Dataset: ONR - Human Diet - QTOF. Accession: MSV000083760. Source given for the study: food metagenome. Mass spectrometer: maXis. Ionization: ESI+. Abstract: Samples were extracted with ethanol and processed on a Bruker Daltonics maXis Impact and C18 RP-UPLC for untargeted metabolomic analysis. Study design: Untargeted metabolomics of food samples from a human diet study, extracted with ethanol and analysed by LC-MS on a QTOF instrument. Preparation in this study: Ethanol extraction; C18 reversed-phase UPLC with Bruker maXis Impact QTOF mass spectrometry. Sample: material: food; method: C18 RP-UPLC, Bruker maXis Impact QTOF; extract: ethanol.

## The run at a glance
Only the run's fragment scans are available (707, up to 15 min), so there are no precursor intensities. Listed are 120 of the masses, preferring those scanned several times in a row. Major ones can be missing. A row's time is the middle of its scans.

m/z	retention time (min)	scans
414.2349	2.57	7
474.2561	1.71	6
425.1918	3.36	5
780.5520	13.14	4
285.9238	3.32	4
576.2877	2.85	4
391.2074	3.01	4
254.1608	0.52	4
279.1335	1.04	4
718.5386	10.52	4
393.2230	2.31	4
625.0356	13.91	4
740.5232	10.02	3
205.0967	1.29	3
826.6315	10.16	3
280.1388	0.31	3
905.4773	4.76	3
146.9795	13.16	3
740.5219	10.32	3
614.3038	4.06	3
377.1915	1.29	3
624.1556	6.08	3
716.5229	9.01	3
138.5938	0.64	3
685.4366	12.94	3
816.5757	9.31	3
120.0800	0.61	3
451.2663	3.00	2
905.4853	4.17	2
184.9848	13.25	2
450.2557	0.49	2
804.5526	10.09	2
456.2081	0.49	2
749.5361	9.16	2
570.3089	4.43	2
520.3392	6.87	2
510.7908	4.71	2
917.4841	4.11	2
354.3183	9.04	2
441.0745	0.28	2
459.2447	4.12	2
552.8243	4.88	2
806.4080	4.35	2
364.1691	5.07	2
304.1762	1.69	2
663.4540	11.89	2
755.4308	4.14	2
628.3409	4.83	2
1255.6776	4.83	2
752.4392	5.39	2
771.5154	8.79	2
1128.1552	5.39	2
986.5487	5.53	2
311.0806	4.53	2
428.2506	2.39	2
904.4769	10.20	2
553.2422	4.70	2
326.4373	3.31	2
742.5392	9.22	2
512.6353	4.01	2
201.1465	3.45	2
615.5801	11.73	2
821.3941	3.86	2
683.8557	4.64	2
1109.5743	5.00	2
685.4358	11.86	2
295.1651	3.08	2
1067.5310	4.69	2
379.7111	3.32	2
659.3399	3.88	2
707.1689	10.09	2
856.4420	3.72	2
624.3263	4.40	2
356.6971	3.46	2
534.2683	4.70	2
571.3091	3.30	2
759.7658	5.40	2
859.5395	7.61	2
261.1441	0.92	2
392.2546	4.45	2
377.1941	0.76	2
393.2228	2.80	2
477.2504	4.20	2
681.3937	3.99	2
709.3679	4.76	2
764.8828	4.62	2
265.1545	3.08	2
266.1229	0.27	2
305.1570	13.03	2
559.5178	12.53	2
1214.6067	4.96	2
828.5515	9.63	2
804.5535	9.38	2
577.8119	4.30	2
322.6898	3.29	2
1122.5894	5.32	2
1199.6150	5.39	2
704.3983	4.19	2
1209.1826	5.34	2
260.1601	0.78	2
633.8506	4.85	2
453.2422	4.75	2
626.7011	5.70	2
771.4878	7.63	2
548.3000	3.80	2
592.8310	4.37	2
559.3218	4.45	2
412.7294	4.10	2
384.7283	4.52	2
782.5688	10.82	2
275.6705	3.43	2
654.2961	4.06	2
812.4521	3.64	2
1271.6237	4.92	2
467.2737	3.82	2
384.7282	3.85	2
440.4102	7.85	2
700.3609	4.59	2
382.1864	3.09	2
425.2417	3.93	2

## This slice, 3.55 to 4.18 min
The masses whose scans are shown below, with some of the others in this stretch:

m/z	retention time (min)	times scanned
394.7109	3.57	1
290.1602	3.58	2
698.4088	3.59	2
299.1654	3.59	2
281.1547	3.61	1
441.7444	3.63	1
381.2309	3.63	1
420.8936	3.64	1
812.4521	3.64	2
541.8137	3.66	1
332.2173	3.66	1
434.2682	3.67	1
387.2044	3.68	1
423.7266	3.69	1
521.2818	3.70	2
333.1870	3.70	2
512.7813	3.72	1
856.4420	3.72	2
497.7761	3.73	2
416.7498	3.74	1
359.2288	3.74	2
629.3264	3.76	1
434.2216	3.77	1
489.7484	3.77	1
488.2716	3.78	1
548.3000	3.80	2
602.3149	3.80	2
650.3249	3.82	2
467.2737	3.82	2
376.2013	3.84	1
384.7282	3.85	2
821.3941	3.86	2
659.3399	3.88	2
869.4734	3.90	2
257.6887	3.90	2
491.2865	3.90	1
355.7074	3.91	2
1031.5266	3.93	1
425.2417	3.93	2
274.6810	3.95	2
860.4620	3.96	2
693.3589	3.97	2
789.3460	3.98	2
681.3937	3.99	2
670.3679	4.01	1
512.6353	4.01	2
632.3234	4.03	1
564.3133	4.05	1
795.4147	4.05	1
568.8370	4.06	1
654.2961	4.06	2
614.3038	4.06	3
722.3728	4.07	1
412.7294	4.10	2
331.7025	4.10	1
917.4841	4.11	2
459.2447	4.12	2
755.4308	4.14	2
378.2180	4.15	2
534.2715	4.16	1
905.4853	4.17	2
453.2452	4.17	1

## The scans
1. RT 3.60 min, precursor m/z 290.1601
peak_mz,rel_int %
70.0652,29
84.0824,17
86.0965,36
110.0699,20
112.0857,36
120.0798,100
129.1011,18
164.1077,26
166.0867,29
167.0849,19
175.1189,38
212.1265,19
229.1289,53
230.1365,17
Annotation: Best ion formula, uncertain: C13H24NO6+. The call may need more than this one scan. Estimated probability 0.65.
Peak assignments:
230.1365: C11H20NO4+ loss of C2H4O2
212.1265: C11H18NO3+ loss of C2H6O3
120.0798: C8H10N+
86.0965: C5H12N+
70.0652: C4H8N+

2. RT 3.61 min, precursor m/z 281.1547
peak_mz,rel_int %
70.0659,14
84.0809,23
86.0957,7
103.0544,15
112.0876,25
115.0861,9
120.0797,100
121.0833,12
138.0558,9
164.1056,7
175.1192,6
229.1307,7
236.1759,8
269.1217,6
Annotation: Small ions: 103.0544 C8H7+, 84.0809 C5H10N+. Commonly read as 84.0809 (lysine or pipecolate immonium), though other structures fit.

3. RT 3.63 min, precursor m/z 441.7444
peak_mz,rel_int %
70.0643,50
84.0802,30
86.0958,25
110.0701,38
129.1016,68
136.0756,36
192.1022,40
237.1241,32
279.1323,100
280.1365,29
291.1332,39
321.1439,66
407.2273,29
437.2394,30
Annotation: Small ions: 136.0756 C8H10NO+, 110.0701 C5H8N3+, 86.0958 C5H12N+, 84.0802 C5H10N+, 70.0643 C4H8N+. Commonly read as 136.0756 (tyrosine immonium), 110.0701 (histidine immonium), 86.0958 (leucine or isoleucine immonium), though other structures fit.

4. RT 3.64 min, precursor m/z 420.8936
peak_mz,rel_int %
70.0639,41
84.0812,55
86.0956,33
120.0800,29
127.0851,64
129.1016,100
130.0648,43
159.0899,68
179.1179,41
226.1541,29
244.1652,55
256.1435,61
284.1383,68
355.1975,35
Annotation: Small ions: 130.0648 C9H8N+, 120.0800 C8H10N+, 86.0956 C5H12N+, 84.0812 C5H10N+, 70.0639 C4H8N+. Commonly read as 130.0648 (indole methylene), 120.0800 (phenylalanine immonium), 86.0956 (leucine or isoleucine immonium), though other structures fit.

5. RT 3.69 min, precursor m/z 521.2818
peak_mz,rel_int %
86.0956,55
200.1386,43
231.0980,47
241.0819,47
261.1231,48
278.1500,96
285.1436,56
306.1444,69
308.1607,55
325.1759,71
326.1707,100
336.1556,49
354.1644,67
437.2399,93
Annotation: Small ions: 86.0956 C5H12N+. Commonly read as 86.0956 (leucine or isoleucine immonium), though other structures fit.

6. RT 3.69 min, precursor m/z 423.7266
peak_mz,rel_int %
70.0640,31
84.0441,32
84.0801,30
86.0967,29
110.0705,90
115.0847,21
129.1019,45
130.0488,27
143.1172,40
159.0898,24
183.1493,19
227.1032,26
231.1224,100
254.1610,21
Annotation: Small ions: 130.0488 C5H8NO3+, 86.0967 C5H12N+, 84.0801 C5H10N+, 84.0441 C4H6NO+, 70.0640 C4H8N+. Commonly read as 86.0967 (leucine or isoleucine immonium), 84.0801 (lysine or pipecolate immonium), 84.0441 (glutamate or glutamine fragment), though other structures fit.

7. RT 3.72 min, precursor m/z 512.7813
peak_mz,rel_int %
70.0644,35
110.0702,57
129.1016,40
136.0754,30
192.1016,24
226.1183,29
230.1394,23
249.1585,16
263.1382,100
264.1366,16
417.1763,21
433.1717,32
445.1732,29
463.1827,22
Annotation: Small ions: 136.0754 C8H10NO+, 110.0702 C5H8N3+, 70.0644 C4H8N+. Commonly read as 136.0754 (tyrosine immonium), 110.0702 (histidine immonium), 70.0644 (proline immonium), though other structures fit.

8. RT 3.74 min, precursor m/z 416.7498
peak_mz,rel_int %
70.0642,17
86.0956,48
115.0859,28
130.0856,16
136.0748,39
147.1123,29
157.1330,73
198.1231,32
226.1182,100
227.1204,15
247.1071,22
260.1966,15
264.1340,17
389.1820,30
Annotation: Small ions: 115.0859 C5H11N2O+, 86.0956 C5H12N+, 70.0642 C4H8N+. Commonly read as 86.0956 (leucine or isoleucine immonium), 70.0642 (proline immonium), though other structures fit.

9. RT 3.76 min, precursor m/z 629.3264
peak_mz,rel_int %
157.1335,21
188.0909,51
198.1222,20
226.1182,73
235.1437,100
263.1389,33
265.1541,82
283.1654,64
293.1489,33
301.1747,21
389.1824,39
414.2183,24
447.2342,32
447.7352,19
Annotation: Small ions: 157.1335 C8H17N2O+.

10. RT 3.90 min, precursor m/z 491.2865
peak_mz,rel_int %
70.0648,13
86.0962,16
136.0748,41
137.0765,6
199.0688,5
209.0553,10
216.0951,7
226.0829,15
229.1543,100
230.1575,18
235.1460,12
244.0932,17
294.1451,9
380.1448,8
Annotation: Best ion formula, uncertain: C25H39N4O6+. Estimated probability 0.63.
Peak assignments:
235.1460: C18H19+
229.1543: C11H21N2O3+
209.0553: C9H9N2O4+
136.0748: C8H10NO+
86.0962: C5H12N+
70.0648: C4H8N+
Possible structures for C25H38N4O6 [M+H]+ (probability):
27% tyrosyl-l-valyl-l-prolyl-l-leucine, CC(C)CC(NC(=O)C1CCCN1C(=O)C(NC(=O)C(N)Cc1ccc(O)cc1)C(C)C)C(=O)O
3% CCC(C)C(NC(=O)C1CCCN1C(=O)C(Cc1ccc(O)cc1)NC(=O)C(N)C(C)C)C(=O)O (in silico)
70% not listed

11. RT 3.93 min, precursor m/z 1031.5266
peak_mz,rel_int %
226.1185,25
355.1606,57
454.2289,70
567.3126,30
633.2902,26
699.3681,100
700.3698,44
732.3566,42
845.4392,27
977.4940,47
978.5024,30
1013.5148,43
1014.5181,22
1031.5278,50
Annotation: Losses from the precursor: H2O to 1013.5148, 3 H2O to 977.4940.

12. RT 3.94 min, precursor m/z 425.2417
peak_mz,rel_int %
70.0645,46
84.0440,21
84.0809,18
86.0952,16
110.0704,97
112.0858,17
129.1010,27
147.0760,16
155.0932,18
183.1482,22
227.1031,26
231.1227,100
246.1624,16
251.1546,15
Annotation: Small ions: 112.0858 C5H10N3+, 86.0952 C5H12N+, 84.0809 C5H10N+, 84.0440 C4H6NO+, 70.0645 C4H8N+. Commonly read as 86.0952 (leucine or isoleucine immonium), 84.0809 (lysine or pipecolate immonium), 84.0440 (glutamate or glutamine fragment), though other structures fit.

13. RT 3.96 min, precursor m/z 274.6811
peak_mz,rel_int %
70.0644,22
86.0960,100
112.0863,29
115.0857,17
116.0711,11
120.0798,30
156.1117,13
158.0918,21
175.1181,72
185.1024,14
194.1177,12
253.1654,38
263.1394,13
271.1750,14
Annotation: Small ions: 70.0644 C4H8N+. Commonly read as 70.0644 (proline immonium), though other structures fit.

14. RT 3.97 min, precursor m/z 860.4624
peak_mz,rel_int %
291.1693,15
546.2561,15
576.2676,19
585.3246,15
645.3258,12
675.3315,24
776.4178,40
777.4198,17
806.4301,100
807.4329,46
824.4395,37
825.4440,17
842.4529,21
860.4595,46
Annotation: Losses from the precursor: 2 H2O to 824.4395, 3 H2O to 806.4301.

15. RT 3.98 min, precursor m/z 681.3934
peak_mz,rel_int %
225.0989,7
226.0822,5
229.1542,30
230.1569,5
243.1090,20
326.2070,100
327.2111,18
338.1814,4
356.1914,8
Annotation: [M+H]+ of C31H52N8O9; a weak lead is CCC(C)C(NC(=O)C(CC(N)=O)NC(=O)C(N)CCC(N)=O)C(=O)N1CCCC1C(=O)N1CCCC1C(=O)NC(CC(C)C)C(=O)O or something close to it. Estimated probability 0.51. Class: Polypeptides.
Peak assignments:
229.1542: C11H21N2O3+
Possible structures for C31H52N8O9 [M+H]+ (probability):
15% CCC(C)C(NC(=O)C(CC(N)=O)NC(=O)C(N)CCC(N)=O)C(=O)N1CCCC1C(=O)N1CCCC1C(=O)NC(CC(C)C)C(=O)O
85% not listed

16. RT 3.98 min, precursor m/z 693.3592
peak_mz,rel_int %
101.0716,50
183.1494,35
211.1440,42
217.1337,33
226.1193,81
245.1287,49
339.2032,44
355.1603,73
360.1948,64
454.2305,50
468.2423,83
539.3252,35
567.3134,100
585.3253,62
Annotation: Small ions: 101.0716 C4H9N2O+.

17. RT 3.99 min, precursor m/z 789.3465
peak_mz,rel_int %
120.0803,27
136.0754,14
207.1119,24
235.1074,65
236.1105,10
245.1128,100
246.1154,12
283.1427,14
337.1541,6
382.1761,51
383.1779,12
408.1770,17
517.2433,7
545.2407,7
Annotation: Likely CC(N)C(=O)NC(Cc1ccc(O)cc1)C(=O)NC(Cc1ccccc1)C(=O)NC(Cc1ccc(O)cc1)C(=O)N1CCCC1C(=O)NC(CCC(=O)O)C(=O)O or a close isomer (C40H48N6O11, [M+H]+). Estimated probability 0.76. Class: Polypeptides.
Peak assignments:
337.1541: C20H21N2O3+
283.1427: C17H19N2O2+
235.1074: C12H15N2O3+
207.1119: C11H15N2O2+
136.0754: C8H10NO+
120.0803: C8H10N+

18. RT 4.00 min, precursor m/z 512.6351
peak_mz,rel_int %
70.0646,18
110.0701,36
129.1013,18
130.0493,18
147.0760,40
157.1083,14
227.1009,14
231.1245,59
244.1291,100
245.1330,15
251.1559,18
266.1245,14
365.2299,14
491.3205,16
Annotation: Small ions: 130.0493 C5H8NO3+, 110.0701 C5H8N3+, 70.0646 C4H8N+. Commonly read as 110.0701 (histidine immonium), 70.0646 (proline immonium), though other structures fit.

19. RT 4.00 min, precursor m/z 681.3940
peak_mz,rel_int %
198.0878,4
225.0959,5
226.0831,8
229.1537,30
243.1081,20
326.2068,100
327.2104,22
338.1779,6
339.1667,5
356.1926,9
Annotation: [M+H]+ of C31H52N8O9; a weak lead is CCC(C)C(NC(=O)C(CC(N)=O)NC(=O)C(N)CCC(N)=O)C(=O)N1CCCC1C(=O)N1CCCC1C(=O)NC(CC(C)C)C(=O)O or something close to it. Estimated probability 0.51. Class: Polypeptides.
Peak assignments:
229.1537: C11H21N2O3+
226.0831: C10H8N7+
Possible structures for C31H52N8O9 [M+H]+ (probability):
14% CCC(C)C(NC(=O)C(CC(N)=O)NC(=O)C(N)CCC(N)=O)C(=O)N1CCCC1C(=O)N1CCCC1C(=O)NC(CC(C)C)C(=O)O
86% not listed

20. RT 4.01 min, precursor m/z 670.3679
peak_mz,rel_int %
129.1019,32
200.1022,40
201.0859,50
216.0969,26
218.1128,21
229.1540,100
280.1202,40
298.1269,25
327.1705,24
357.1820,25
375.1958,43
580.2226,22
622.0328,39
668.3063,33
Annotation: No annotation.

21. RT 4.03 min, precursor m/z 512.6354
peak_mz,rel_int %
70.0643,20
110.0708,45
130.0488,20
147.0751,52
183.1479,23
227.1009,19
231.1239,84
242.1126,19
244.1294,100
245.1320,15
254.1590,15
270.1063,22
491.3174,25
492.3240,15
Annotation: Small ions: 147.0751 C5H11N2O3+, 130.0488 C5H8NO3+, 70.0643 C4H8N+. Commonly read as 70.0643 (proline immonium), though other structures fit.

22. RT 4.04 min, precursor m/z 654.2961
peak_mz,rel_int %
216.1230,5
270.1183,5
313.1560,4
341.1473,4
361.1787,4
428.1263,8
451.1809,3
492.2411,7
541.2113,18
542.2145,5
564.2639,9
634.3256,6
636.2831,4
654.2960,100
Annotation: Losses from the precursor: H2O to 636.2831, C6H10O5 to 492.2411. Formula candidates: C41H40N3O5+ 0.13.

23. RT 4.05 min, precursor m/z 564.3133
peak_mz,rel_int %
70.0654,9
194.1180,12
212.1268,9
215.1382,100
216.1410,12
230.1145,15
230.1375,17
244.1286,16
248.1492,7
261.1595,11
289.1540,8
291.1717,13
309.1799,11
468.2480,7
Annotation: Small ions: 70.0654 C4H8N+.

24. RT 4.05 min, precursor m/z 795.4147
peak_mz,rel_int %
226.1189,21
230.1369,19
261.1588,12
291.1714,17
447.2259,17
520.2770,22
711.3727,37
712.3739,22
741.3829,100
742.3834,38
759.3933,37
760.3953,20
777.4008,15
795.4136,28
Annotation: Best ion formula, uncertain: C41H63O15+. Estimated probability 0.80.
Peak assignments:
795.4136: C41H63O15+ (precursor)
777.4008: C41H61O14+ loss of H2O
760.3953: C41H60O13+•
759.3933: C41H59O13+ loss of 2 H2O
741.3829: C41H57O12+ loss of 3 H2O
712.3739: C40H56O11+•
711.3727: C40H55O11+
291.1714: C21H23O+
226.1189: C12H18O4+•

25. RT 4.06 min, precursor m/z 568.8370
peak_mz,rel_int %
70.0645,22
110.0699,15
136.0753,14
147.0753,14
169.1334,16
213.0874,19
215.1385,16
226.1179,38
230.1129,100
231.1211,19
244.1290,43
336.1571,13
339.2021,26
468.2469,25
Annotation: Small ions: 169.1334 C9H17N2O+, 147.0753 C5H11N2O3+, 70.0645 C4H8N+. Commonly read as 70.0645 (proline immonium), though other structures fit.

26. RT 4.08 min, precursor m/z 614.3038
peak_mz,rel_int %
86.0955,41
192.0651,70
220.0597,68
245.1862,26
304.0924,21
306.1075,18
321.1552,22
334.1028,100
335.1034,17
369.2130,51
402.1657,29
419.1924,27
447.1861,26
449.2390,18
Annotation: Small ions: 86.0955 C5H12N+. Commonly read as 86.0955 (leucine or isoleucine immonium), though other structures fit.

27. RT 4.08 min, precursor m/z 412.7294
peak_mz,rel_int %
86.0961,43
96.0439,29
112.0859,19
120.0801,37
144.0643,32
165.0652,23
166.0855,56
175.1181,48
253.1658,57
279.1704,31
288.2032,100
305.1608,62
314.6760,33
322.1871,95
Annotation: Small ions: 144.0643 C6H10NO3+, 120.0801 C8H10N+, 112.0859 C5H10N3+, 86.0961 C5H12N+. Commonly read as 120.0801 (phenylalanine immonium), 86.0961 (leucine or isoleucine immonium), though other structures fit.

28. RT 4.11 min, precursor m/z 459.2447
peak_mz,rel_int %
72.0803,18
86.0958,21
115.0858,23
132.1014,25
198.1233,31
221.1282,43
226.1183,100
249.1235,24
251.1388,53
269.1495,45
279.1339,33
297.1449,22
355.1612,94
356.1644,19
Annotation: Small ions: 115.0858 C5H11N2O+, 86.0958 C5H12N+, 72.0803 C4H10N+. Commonly read as 86.0958 (leucine or isoleucine immonium), though other structures fit. Formula candidates: C20H35N4O8+ 0.08.

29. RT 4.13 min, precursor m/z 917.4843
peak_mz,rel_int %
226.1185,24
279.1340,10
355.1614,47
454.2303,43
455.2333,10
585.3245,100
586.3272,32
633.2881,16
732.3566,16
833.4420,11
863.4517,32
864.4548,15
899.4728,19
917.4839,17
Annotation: Losses from the precursor: H2O to 899.4728, 3 H2O to 863.4517.

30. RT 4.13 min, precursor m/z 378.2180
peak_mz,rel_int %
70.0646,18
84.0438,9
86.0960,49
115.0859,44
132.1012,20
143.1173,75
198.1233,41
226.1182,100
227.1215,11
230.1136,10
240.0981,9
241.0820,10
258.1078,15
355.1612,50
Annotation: Small ions: 115.0859 C5H11N2O+, 86.0960 C5H12N+, 84.0438 C4H6NO+, 70.0646 C4H8N+. Commonly read as 86.0960 (leucine or isoleucine immonium), 70.0646 (proline immonium), though other structures fit.

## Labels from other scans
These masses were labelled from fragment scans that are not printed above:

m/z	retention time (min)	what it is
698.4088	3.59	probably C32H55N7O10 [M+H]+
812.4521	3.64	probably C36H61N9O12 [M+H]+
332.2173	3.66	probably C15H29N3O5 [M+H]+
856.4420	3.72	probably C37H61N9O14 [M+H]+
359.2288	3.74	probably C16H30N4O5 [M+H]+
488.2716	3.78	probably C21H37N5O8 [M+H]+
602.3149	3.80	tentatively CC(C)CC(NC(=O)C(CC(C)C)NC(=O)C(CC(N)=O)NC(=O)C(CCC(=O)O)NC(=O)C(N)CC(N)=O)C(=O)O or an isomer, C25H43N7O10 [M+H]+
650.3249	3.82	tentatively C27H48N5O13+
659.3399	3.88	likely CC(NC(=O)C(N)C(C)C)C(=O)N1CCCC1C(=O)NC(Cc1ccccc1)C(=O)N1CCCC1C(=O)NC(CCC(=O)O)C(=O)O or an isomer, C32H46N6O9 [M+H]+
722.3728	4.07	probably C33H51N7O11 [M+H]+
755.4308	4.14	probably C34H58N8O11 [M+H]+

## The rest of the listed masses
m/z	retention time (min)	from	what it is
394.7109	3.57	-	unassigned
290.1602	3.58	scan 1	tentatively C13H24NO6+
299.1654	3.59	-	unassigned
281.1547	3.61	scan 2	unassigned
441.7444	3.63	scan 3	unassigned
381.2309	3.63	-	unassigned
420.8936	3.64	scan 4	unassigned
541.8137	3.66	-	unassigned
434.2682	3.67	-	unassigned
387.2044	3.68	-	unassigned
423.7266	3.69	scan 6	unassigned
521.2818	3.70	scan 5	unassigned
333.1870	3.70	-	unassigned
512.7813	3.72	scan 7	unassigned
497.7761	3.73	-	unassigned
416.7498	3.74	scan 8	unassigned
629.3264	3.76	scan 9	unassigned
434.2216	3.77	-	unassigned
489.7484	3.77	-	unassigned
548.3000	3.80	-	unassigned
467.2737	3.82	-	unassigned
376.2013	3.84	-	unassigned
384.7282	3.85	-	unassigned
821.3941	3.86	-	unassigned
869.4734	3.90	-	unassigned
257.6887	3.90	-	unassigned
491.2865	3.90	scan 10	tentatively C25H39N4O6+
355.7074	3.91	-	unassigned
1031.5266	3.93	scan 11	unassigned
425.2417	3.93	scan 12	unassigned
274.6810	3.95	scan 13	unassigned
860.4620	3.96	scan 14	unassigned
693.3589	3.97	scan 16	unassigned
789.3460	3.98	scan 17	likely CC(N)C(=O)NC(Cc1ccc(O)cc1)C(=O)NC(Cc1ccccc1)C(=O)NC(Cc1ccc(O)cc1)C(=O)N1CCCC1C(=O)NC(CCC(=O)O)C(=O)O or an isomer, C40H48N6O11 [M+H]+
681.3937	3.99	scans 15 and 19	tentatively CCC(C)C(NC(=O)C(CC(N)=O)NC(=O)C(N)CCC(N)=O)C(=O)N1CCCC1C(=O)N1CCCC1C(=O)NC(CC(C)C)C(=O)O or an isomer, C31H52N8O9 [M+H]+
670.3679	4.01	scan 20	unassigned
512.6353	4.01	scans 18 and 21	unassigned
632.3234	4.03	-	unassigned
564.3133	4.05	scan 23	unassigned
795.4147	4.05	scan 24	tentatively C41H63O15+
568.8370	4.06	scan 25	unassigned
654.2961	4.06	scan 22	unassigned
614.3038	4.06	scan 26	unassigned
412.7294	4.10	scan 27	unassigned
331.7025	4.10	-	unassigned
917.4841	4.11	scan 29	unassigned
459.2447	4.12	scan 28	unassigned
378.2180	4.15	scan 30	unassigned
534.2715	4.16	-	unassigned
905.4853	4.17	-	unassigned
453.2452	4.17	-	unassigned